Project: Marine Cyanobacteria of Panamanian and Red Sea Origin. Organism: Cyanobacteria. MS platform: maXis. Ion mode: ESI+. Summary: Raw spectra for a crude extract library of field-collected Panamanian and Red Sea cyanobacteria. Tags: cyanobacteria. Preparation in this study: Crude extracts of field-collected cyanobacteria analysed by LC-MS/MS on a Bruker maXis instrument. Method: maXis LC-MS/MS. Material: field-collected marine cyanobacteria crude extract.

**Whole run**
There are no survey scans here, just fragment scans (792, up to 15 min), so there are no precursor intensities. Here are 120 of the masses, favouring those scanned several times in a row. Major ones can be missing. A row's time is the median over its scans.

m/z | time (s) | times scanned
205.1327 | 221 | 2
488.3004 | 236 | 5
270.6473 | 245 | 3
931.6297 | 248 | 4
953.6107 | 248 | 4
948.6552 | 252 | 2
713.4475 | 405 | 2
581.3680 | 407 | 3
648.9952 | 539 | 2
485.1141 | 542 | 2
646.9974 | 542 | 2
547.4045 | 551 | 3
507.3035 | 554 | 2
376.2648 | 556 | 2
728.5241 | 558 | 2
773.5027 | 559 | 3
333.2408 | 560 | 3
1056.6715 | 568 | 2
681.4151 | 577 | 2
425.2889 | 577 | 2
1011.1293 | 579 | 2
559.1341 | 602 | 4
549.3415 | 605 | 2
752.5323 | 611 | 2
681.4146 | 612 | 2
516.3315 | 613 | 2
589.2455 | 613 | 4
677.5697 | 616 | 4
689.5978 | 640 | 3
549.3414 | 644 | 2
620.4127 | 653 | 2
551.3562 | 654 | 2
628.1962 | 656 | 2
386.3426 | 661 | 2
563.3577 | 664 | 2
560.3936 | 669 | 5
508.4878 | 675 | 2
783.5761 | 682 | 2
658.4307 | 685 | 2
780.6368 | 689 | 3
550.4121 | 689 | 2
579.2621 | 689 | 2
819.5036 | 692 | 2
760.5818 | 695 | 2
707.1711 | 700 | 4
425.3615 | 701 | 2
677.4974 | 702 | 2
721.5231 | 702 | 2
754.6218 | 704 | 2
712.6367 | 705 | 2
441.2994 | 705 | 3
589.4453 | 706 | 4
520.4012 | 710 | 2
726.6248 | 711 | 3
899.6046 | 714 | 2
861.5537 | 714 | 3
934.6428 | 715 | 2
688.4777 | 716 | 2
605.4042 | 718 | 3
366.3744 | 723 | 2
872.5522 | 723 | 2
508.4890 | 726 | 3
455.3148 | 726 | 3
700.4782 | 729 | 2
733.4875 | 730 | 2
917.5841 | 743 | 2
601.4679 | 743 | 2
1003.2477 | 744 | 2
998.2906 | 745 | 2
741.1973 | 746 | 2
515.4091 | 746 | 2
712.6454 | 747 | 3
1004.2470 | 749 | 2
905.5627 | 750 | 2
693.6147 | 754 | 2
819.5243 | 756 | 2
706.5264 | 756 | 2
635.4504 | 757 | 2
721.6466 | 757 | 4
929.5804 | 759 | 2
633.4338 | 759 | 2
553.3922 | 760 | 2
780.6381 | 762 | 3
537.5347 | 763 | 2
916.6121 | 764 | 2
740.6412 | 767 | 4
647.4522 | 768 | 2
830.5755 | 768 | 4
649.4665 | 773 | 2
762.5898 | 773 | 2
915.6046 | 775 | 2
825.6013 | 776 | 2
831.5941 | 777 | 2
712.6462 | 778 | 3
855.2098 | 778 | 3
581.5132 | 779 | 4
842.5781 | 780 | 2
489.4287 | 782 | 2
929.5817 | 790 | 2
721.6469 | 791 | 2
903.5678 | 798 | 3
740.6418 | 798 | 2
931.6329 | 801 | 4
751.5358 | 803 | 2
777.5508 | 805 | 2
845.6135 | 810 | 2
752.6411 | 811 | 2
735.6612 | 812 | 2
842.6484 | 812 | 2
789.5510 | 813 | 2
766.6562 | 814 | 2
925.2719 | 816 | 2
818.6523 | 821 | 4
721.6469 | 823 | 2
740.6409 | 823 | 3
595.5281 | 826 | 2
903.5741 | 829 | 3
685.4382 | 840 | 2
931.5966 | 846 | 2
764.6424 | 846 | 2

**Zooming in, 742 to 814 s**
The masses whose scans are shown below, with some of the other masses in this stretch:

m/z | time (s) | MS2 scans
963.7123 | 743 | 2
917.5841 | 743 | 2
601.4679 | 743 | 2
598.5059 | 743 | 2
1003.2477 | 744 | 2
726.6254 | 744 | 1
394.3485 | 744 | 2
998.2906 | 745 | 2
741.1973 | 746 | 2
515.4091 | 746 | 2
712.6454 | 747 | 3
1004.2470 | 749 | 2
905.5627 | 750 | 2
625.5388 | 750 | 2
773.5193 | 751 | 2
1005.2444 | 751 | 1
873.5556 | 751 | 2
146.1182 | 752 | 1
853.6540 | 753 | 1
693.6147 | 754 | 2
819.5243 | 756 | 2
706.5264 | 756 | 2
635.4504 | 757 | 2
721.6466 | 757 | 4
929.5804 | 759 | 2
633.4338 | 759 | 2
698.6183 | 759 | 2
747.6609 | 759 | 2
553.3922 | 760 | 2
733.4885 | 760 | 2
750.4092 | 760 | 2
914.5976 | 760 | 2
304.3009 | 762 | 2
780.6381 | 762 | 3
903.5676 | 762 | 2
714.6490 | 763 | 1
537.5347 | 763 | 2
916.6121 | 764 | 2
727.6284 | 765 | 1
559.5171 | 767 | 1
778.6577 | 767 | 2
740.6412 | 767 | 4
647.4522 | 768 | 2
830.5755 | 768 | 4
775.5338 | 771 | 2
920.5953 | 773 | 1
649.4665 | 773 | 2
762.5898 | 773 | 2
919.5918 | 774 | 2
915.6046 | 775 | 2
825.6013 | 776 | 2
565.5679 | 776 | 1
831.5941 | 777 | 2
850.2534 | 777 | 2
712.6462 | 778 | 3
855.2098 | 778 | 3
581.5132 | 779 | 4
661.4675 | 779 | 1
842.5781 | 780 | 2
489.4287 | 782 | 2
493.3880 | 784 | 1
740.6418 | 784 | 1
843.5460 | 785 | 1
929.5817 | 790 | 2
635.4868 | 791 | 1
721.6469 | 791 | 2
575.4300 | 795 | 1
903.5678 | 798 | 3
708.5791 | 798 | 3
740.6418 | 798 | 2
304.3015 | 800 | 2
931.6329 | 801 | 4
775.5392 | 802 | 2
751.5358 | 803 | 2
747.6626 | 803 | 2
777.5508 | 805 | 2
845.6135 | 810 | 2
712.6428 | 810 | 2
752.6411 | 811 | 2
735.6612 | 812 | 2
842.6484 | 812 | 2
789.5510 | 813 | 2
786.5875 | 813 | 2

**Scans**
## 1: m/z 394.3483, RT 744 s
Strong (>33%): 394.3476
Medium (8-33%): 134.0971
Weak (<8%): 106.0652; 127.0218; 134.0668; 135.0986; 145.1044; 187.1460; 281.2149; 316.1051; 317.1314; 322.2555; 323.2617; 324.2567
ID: Tentatively DODPA, CC(C)(C)CC(C)(C)c1ccc(Nc2ccc(C(C)(C)CC(C)(C)C)cc2)cc1 (C28H43N, [M+H]+). (p = 0.68). Likely class: Benzene and substituted derivatives.
Possible structures for C28H43N [M+H]+ (probability): 0.68 DODPA, CC(C)(C)CC(C)(C)c1ccc(Nc2ccc(C(C)(C)CC(C)(C)C)cc2)cc1; 0.12 CCCCCC(C)(C)c1ccc(Nc2ccc(C(C)(C)CCCCC)cc2)cc1; 0.04 CCC(C)(C)C(C)(C)c1ccc(Nc2ccc(C(C)(C)C(C)(C)CC)cc2)cc1; 0.16 something else
Fragment ions: m/z 106.0652 C7H8N+; m/z 134.0971 C9H12N+; m/z 187.1460 C14H19+; m/z 322.2555 C23H32N+ (loss of C5H12); m/z 394.3476 C28H44N+ (precursor)

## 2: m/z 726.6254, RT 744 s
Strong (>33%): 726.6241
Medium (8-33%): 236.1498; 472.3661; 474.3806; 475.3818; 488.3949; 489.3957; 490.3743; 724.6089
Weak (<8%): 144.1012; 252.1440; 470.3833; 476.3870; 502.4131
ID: Ion C43H84NO7+, likely [M+H]+ of C43H83NO7; structure open. (p = 0.92). Likely class: Glycerolipids.
Fragment ions: m/z 144.1012 C7H14NO2+; m/z 236.1498 C10H22NO5+; m/z 252.1440 C10H22NO6+; m/z 470.3833 C27H52NO5+; m/z 472.3661 C26H50NO6+; m/z 474.3806 C26H52NO6+; m/z 488.3949 C27H54NO6+; m/z 490.3743 C26H52NO7+; m/z 502.4131 C28H56NO6+; m/z 726.6241 C43H84NO7+ (precursor)

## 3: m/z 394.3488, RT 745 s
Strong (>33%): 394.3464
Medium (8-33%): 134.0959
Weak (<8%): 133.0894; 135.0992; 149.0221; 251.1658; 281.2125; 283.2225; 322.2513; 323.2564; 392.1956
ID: Tentatively DODPA, CC(C)(C)CC(C)(C)c1ccc(Nc2ccc(C(C)(C)CC(C)(C)C)cc2)cc1 (C28H43N, [M+H]+). (p = 0.69).
Possible structures for C28H43N [M+H]+ (probability): 0.69 DODPA, CC(C)(C)CC(C)(C)c1ccc(Nc2ccc(C(C)(C)CC(C)(C)C)cc2)cc1; 0.12 CCCCCC(C)(C)c1ccc(Nc2ccc(C(C)(C)CCCCC)cc2)cc1; 0.04 CCC(C)(C)C(C)(C)c1ccc(Nc2ccc(C(C)(C)C(C)(C)CC)cc2)cc1; 0.15 something else
Fragment ions: m/z 134.0959 C9H12N+; m/z 322.2513 C23H32N+ (loss of C5H12); m/z 394.3464 C28H44N+ (precursor)

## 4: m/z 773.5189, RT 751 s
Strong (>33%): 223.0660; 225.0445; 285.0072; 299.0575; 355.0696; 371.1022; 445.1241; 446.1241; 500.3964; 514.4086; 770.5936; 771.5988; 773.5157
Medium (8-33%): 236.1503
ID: Reads as siloxane background ion. This scan alone may not settle the call. (p = 0.93)

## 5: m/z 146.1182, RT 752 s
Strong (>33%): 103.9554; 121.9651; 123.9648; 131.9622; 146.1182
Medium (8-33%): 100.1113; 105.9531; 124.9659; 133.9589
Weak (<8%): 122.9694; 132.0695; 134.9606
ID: Reads as inorganic or metal-containing ion. (p = 0.80)

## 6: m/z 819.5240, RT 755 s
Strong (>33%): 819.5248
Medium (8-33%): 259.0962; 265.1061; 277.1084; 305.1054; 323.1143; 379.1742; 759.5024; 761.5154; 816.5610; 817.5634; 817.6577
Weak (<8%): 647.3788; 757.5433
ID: Ion C44H76NaO12+, likely [M+Na]+ of C44H76O12; structure open. (p = 0.75).
Fragment ions: m/z 277.1084 C15H17O5+; m/z 323.1143 C16H19O7+; m/z 647.3788 C34H56NaO10+; m/z 759.5024 C42H72NaO10+ (loss of C2H4O2); m/z 819.5248 C44H76NaO12+ (precursor)

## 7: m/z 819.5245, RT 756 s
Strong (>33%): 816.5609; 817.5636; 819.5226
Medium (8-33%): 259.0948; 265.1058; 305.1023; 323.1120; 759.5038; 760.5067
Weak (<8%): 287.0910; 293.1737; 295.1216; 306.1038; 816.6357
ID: Ion C44H76NaO12+, likely [M+Na]+ of C44H76O12; structure open. (p = 0.74)

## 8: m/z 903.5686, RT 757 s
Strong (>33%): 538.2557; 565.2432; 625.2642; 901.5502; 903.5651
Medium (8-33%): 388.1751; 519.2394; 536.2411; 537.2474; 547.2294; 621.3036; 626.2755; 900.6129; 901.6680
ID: Tentative composition C55H75N4O7+. This scan alone may not settle the call. (p = 0.69).
Fragment ions: m/z 388.1751 C21H26NO6+; m/z 537.2474 C32H33N4O4+; m/z 565.2432 C33H33N4O5+; m/z 621.3036 C37H41N4O5+; m/z 625.2642 C35H37N4O7+; m/z 903.5651 C55H75N4O7+ (precursor)

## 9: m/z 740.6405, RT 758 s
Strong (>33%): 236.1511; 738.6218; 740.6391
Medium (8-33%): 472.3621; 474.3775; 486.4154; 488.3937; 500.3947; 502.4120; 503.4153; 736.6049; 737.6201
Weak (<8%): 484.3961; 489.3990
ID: Composition C44H86NO7+; not identified further. (p = 0.90). Likely class: Glycerolipids.
Fragment ions: m/z 236.1511 C10H22NO5+; m/z 472.3621 C26H50NO6+; m/z 474.3775 C26H52NO6+; m/z 484.3961 C28H54NO5+; m/z 486.4154 C28H56NO5+; m/z 488.3937 C27H54NO6+; m/z 500.3947 C28H54NO6+; m/z 502.4120 C28H56NO6+; m/z 740.6391 C44H86NO7+ (precursor)

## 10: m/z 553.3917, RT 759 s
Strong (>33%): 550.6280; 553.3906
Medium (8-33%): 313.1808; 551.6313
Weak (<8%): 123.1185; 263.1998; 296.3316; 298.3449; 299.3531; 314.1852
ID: Tentative composition C30H58NaO5S+.

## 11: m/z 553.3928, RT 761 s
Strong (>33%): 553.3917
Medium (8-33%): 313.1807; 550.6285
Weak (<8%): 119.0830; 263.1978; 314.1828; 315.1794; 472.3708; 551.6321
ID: Tentative composition C30H58NaO5S+.

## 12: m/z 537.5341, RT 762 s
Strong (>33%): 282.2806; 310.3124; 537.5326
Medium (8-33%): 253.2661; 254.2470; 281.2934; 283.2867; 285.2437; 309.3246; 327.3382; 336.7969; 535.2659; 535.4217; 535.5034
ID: Tentative composition C34H69N2O2+. (p = 0.57).
Possible structures for C34H68N2O2 [M+H]+ (probability): 0.21 N-[2-(hexadecanoylamino)ethyl]hexadecanamide, CCCCCCCCCCCCCCCC(=O)NCCNC(=O)CCCCCCCCCCCCCCC; 0.07 N-[4-(tetradecanoylamino)butyl]hexadecanamide, CCCCCCCCCCCCCCCC(=O)NCCCCNC(=O)CCCCCCCCCCCCC; 0.05 2-hexyl-N-[2-(2-hexyldecanoylamino)ethyl]decanamide, CCCCCCCCC(CCCCCC)C(=O)NCCNC(=O)C(CCCCCC)CCCCCCCC; 0.67 something else
Fragment ions: m/z 253.2661 C16H33N2+; m/z 254.2470 C16H32NO+; m/z 281.2934 C18H37N2+; m/z 282.2806 C18H36NO+; m/z 309.3246 C20H41N2+; m/z 310.3124 C20H40NO+; m/z 327.3382 C20H43N2O+; m/z 537.5326 C34H69N2O2+ (precursor)

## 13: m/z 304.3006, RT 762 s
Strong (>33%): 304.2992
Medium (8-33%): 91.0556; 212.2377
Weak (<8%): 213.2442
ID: Benzododecinium, CCCCCCCCCCCC[N+](C)(C)Cc1ccccc1 or a close isomer (C21H38N, [M]+). (p = 0.97).
Fragment ions: m/z 91.0556 C7H7+; m/z 212.2377 C14H30N+ (loss of C7H8); m/z 304.2992 C21H38N+ (precursor)

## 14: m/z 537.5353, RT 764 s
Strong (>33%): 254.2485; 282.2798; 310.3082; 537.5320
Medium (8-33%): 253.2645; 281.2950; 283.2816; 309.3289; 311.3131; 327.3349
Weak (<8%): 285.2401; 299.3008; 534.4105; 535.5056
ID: Tentative composition C34H69N2O2+. (p = 0.55).
Possible structures for C34H68N2O2 [M+H]+ (probability): 0.21 N-[2-(hexadecanoylamino)ethyl]hexadecanamide, CCCCCCCCCCCCCCCC(=O)NCCNC(=O)CCCCCCCCCCCCCCC; 0.07 N-[4-(tetradecanoylamino)butyl]hexadecanamide, CCCCCCCCCCCCCCCC(=O)NCCCCNC(=O)CCCCCCCCCCCCC; 0.06 2-hexyl-N-[2-(2-hexyldecanoylamino)ethyl]decanamide, CCCCCCCCC(CCCCCC)C(=O)NCCNC(=O)C(CCCCCC)CCCCCCCC; 0.66 something else
Fragment ions: m/z 253.2645 C16H33N2+; m/z 254.2485 C16H32NO+; m/z 281.2950 C18H37N2+; m/z 282.2798 C18H36NO+; m/z 309.3289 C20H41N2+; m/z 310.3082 C20H40NO+; m/z 327.3349 C20H43N2O+; m/z 537.5320 C34H69N2O2+ (precursor)

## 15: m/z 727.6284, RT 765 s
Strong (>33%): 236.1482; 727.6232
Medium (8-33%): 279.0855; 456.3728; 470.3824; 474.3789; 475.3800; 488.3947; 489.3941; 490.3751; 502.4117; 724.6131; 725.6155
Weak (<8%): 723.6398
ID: Tentative composition C43H84NO7+.

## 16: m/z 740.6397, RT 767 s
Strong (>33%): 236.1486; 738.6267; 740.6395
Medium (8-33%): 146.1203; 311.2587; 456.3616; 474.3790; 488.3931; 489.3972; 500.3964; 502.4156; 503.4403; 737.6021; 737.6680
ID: Tentative composition C44H86NO7+. (p = 0.80).
Fragment ions: m/z 236.1486 C10H22NO5+; m/z 311.2587 C19H35O3+; m/z 474.3790 C26H52NO6+; m/z 488.3931 C27H54NO6+; m/z 500.3964 C28H54NO6+; m/z 502.4156 C28H56NO6+; m/z 740.6395 C44H86NO7+ (precursor)

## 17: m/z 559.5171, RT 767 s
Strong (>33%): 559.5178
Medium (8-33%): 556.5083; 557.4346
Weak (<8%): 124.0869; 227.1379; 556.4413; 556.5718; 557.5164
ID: Tentative composition C34H68N2NaO2+. This ion alone may not settle the call.

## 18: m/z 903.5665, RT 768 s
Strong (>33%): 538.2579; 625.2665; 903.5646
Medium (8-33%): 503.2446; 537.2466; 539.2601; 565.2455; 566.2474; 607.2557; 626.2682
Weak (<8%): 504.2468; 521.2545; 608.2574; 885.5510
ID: [M+H]+ of C55H74N4O7; a weak lead is C=Cc1c(C)c2cc3nc(c4c5nc(cc6[nH]c(cc1[nH]2)c(C)c6CC)C(C)=C5C(=O)OC4(O)C(=O)OC)C(CCC(=O)OCC=C(C)CCCC(C)CCCC(C)CCCC(C)C)C3C or something close to it. This scan alone may not settle the call. (p = 0.56).
Fragment ions: m/z 537.2466 C32H33N4O4+; m/z 565.2455 C33H33N4O5+; m/z 607.2557 C35H35N4O6+; m/z 625.2665 C35H37N4O7+; m/z 885.5510 C55H73N4O6+ (loss of H2O); m/z 903.5646 C55H75N4O7+ (precursor)

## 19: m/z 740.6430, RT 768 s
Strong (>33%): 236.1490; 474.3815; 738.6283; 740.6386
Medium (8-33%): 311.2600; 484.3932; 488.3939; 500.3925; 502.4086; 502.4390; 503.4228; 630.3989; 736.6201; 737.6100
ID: Tentative composition C44H86NO7+.

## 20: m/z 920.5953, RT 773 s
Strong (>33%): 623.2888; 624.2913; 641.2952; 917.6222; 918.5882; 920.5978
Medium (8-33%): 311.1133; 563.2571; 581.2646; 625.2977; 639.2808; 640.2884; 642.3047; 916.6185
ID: Tentative composition C55H78N5O7+. This ion alone may not settle the call. (p = 0.56).
Fragment ions: m/z 563.2571 C35H35N2O5+; m/z 581.2646 C35H37N2O6+; m/z 623.2888 C36H39N4O6+; m/z 624.2913 C38H42NO7+; m/z 639.2808 C36H39N4O7+; m/z 641.2952 C36H41N4O7+; m/z 920.5978 C55H78N5O7+ (precursor)

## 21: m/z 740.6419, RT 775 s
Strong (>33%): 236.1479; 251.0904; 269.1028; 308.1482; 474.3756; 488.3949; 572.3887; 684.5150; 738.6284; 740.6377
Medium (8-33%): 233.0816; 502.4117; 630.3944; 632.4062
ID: Tentative composition C44H86NO7+. This scan alone may not settle the call.

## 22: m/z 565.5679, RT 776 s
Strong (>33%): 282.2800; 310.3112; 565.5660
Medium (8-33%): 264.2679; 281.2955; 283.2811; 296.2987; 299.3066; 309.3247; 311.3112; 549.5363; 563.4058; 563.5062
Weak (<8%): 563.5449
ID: [M+H]+ of C36H72N2O2; probably N-[2-(hexadecanoylamino)ethyl]octadecanamide, CCCCCCCCCCCCCCCCCC(=O)NCCNC(=O)CCCCCCCCCCCCCCC or a near isomer. (p = 0.71).
Fragment ions: m/z 264.2679 C18H34N+; m/z 281.2955 C18H37N2+; m/z 282.2800 C18H36NO+; m/z 299.3066 C18H39N2O+; m/z 309.3247 C20H41N2+; m/z 310.3112 C20H40NO+; m/z 549.5363 C35H69N2O2+ (loss of CH4); m/z 565.5660 C36H73N2O2+ (precursor)

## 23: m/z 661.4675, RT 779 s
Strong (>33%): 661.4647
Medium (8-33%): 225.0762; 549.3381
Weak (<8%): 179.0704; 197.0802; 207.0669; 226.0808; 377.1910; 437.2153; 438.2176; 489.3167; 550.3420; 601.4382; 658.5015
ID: Tentative composition C37H66NaO8+. (p = 0.57).
Fragment ions: m/z 179.0704 C10H11O3+; m/z 207.0669 C11H11O4+; m/z 225.0762 C11H13O5+; m/z 377.1910 C19H30NaO6+; m/z 437.2153 C21H34NaO8+; m/z 489.3167 C27H46NaO6+; m/z 549.3381 C29H50NaO8+; m/z 601.4382 C35H62NaO6+ (loss of C2H4O2); m/z 661.4647 C37H66NaO8+ (precursor)

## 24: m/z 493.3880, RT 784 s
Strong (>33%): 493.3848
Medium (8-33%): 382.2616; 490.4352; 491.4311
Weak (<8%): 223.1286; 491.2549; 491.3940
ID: Tentative composition C28H54NaO5+. This scan alone may not settle the call.

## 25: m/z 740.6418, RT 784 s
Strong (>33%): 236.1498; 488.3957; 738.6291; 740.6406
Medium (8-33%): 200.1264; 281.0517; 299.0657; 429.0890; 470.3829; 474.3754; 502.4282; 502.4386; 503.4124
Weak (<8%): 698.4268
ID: Tentative composition C44H86NO7+.
Fragment ions: m/z 200.1264 C10H18NO3+; m/z 236.1498 C10H22NO5+; m/z 470.3829 C27H52NO5+; m/z 474.3754 C26H52NO6+; m/z 488.3957 C27H54NO6+; m/z 740.6406 C44H86NO7+ (precursor)

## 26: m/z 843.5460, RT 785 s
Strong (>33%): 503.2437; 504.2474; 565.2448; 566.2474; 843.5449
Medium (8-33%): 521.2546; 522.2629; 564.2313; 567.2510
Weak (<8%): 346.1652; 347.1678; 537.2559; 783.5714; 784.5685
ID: Tentative composition C53H71N4O5+. This scan alone may not settle the call. (p = 0.73).
Possible structures for C53H70N4O5 [M+H]+ (probability): 0.25 Aristophyll-C, C=Cc1c(C)c2cc3nc(c4c5[nH]c(cc6nc(cc1[nH]2)C(C)=C6CC)c(C)c5C(=O)OC4=O)C(CCC(=O)OCC=C(C)CCCC(C)CCCC(C)CCCC(C)C)C3C; 0.03 C=CC1=C(C)c2cc3[nH]c(c4c5[nH]c(cc6nc(cc1n2)C(C)=C6CC)c(C)c5C(=O)OC4=O)C(CCC(=O)OCC(C)=CCCC(C)CCCC(C)CCCC(C)CC)C3C; 0.72 something else
Fragment ions: m/z 346.1652 C19H24NO5+; m/z 503.2437 C32H31N4O2+; m/z 521.2546 C32H33N4O3+; m/z 522.2629 C34H36NO4+; m/z 537.2559 C32H33N4O4+; m/z 565.2448 C33H33N4O5+; m/z 843.5449 C53H71N4O5+ (precursor)

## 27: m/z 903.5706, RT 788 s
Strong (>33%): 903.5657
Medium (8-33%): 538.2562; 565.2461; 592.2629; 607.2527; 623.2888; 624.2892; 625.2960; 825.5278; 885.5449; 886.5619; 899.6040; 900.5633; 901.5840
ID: Ion C55H75N4O7+, likely [M+H]+ of C55H74N4O7; structure open. This scan alone may not settle the call. (p = 0.71).
Possible structures for C55H74N4O7 [M+H]+ (probability): 0.34 C=Cc1c(C)c2cc3nc(c4c5nc(cc6[nH]c(cc1[nH]2)c(C)c6CC)C(C)=C5C(=O)OC4(O)C(=O)OC)C(CCC(=O)OCC=C(C)CCCC(C)CCCC(C)CCCC(C)C)C3C; 0.66 something else
Fragment ions: m/z 565.2461 C33H33N4O5+; m/z 592.2629 C37H38NO6+; m/z 607.2527 C35H35N4O6+; m/z 623.2888 C36H39N4O6+; m/z 624.2892 C38H42NO7+; m/z 885.5449 C55H73N4O6+ (loss of H2O); m/z 903.5657 C55H75N4O7+ (precursor)

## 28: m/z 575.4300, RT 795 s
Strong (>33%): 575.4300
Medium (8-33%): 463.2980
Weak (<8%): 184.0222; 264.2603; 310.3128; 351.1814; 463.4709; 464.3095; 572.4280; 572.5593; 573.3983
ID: Tentative composition C33H60NaO6+. This scan alone may not settle the call.

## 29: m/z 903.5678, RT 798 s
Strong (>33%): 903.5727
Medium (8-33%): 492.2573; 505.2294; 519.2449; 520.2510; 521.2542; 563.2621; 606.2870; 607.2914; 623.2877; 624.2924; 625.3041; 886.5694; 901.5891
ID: Tentative composition C55H75N4O7+. This scan alone may not settle the call. (p = 0.73).
Possible structures for C55H74N4O7 [M+H]+ (probability): 0.34 C=Cc1c(C)c2cc3nc(c4c5nc(cc6[nH]c(cc1[nH]2)c(C)c6CC)C(C)=C5C(=O)OC4(O)C(=O)OC)C(CCC(=O)OCC=C(C)CCCC(C)CCCC(C)CCCC(C)C)C3C; 0.66 something else
Fragment ions: m/z 520.2510 C34H34NO4+; m/z 563.2621 C34H35N4O4+; m/z 606.2870 C38H40NO6+; m/z 607.2914 C36H39N4O5+; m/z 623.2877 C36H39N4O6+; m/z 624.2924 C38H42NO7+; m/z 625.3041 C36H41N4O6+; m/z 903.5727 C55H75N4O7+ (precursor)

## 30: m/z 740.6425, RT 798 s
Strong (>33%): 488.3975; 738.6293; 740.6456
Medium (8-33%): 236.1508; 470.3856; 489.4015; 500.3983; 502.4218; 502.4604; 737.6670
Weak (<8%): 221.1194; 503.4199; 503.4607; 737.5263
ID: Tentative composition C44H86NO7+.
Fragment ions: m/z 236.1508 C10H22NO5+; m/z 470.3856 C27H52NO5+; m/z 488.3975 C27H54NO6+; m/z 500.3983 C28H54NO6+; m/z 740.6456 C44H86NO7+ (precursor)

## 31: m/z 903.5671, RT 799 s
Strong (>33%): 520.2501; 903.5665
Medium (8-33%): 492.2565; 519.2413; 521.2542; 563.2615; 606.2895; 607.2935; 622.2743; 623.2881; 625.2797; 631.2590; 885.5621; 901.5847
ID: Ion C55H75N4O7+, likely [M+H]+ of C55H74N4O7; structure open. This scan alone may not settle the call. (p = 0.70).
Possible structures for C55H74N4O7 [M+H]+ (probability): 0.34 C=Cc1c(C)c2cc3nc(c4c5nc(cc6[nH]c(cc1[nH]2)c(C)c6CC)C(C)=C5C(=O)OC4(O)C(=O)OC)C(CCC(=O)OCC=C(C)CCCC(C)CCCC(C)CCCC(C)C)C3C; 0.66 something else
Fragment ions: m/z 492.2565 C33H34NO3+; m/z 563.2615 C34H35N4O4+; m/z 607.2935 C36H39N4O5+; m/z 622.2743 C38H40NO7+; m/z 623.2881 C36H39N4O6+; m/z 885.5621 C55H73N4O6+ (loss of H2O); m/z 903.5665 C55H75N4O7+ (precursor)

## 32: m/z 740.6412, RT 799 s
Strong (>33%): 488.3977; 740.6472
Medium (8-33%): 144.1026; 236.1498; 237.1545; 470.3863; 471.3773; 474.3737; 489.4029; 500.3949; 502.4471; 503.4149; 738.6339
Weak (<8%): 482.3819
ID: Tentative composition C44H86NO7+.
Fragment ions: m/z 144.1026 C7H14NO2+; m/z 236.1498 C10H22NO5+; m/z 470.3863 C27H52NO5+; m/z 474.3737 C26H52NO6+; m/z 482.3819 C28H52NO5+; m/z 488.3977 C27H54NO6+; m/z 500.3949 C28H54NO6+; m/z 502.4471 C29H60NO5+; m/z 740.6472 C44H86NO7+ (precursor)

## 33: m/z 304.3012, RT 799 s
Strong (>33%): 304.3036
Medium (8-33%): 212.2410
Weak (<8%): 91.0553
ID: Composition C21H38N+; not identified further. This scan alone may not settle the call.

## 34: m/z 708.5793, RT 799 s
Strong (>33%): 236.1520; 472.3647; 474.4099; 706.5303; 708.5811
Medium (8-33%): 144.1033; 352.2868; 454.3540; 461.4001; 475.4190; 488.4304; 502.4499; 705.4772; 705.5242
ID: Tentative composition C42H78NO7+. (p = 0.57).
Fragment ions: m/z 144.1033 C7H14NO2+; m/z 236.1520 C10H22NO5+; m/z 352.2868 C21H38NO3+; m/z 454.3540 C26H48NO5+; m/z 461.4001 C30H53O3+; m/z 472.3647 C26H50NO6+; m/z 474.4099 C27H56NO5+; m/z 475.4190 C31H55O3+; m/z 488.4304 C28H58NO5+; m/z 502.4499 C29H60NO5+; m/z 708.5811 C42H78NO7+ (precursor)

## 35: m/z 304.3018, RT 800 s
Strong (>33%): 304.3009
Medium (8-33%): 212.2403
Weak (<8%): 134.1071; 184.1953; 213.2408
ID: Tentative composition C21H38N+.

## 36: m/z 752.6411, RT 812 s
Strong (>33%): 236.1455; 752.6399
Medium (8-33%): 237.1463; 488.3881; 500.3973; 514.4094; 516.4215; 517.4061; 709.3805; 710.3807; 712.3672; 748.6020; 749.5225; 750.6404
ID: Tentative composition C45H86NO7+.

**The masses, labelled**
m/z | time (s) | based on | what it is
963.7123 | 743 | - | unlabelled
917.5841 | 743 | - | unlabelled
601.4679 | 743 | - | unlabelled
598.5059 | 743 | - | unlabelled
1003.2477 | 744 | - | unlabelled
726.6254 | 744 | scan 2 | probably C43H83NO7 [M+H]+
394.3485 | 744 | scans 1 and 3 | tentatively DODPA, C28H43N [M+H]+, usually a lab contaminant
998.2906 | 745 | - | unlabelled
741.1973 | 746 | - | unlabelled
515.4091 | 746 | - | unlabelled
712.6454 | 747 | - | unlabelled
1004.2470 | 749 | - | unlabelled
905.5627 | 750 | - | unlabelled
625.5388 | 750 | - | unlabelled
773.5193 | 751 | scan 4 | probably a siloxane background ion
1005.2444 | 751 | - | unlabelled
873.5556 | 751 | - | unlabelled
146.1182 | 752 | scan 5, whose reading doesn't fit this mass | unlabelled
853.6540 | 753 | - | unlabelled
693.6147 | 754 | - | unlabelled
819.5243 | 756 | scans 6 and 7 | probably C44H76O12 [M+Na]+
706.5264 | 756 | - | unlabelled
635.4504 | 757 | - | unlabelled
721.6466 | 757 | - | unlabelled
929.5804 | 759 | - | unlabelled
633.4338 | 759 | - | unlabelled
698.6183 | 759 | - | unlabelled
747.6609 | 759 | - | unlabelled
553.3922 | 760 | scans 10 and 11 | tentatively C30H58NaO5S+
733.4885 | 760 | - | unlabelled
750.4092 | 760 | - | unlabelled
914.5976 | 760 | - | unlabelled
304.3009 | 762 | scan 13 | Benzododecinium or an isomer, C21H38N [M]+, usually a lab contaminant
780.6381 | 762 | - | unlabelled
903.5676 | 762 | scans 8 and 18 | tentatively C=Cc1c(C)c2cc3nc(c4c5nc(cc6[nH]c(cc1[nH]2)c(C)c6CC)C(C)=C5C(=O)OC4(O)C(=O)OC)C(CCC(=O)OCC=C(C)CCCC(C)CCCC(C)CCCC(C)C)C3C or an isomer, C55H74N4O7 [M+H]+
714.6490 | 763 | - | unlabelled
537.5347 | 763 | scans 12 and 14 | tentatively C34H69N2O2+
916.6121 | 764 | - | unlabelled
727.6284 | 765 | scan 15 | perhaps an isotope peak of C43H84NO7+
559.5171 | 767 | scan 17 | tentatively C34H68N2NaO2+
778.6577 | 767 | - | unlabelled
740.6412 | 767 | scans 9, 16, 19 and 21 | C44H86NO7+
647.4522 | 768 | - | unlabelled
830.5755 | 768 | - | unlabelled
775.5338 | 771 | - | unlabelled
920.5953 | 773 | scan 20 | tentatively C55H78N5O7+
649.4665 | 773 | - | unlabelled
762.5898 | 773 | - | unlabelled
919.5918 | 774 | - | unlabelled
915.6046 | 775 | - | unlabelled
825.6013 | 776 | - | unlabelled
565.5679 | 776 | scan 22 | likely N-[2-(hexadecanoylamino)ethyl]octadecanamide or an isomer, C36H72N2O2 [M+H]+, usually a lab contaminant
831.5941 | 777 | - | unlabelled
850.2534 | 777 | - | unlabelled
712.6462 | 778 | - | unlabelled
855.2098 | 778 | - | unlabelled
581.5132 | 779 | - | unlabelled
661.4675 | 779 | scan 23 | tentatively C37H66NaO8+
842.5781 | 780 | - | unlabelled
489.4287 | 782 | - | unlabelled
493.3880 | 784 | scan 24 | tentatively C28H54NaO5+
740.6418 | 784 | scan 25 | tentatively C44H86NO7+
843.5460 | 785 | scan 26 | tentatively C53H71N4O5+
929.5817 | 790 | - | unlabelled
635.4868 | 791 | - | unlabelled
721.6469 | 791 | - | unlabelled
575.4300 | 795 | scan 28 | tentatively C33H60NaO6+
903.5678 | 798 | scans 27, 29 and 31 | probably C55H74N4O7 [M+H]+
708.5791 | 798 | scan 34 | tentatively C42H78NO7+
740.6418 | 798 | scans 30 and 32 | tentatively C44H86NO7+
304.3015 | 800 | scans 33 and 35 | probably C21H38N+
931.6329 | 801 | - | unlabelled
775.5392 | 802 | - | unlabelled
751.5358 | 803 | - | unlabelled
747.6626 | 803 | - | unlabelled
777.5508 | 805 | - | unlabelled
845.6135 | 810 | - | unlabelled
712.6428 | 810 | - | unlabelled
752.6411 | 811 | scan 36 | tentatively C45H86NO7+
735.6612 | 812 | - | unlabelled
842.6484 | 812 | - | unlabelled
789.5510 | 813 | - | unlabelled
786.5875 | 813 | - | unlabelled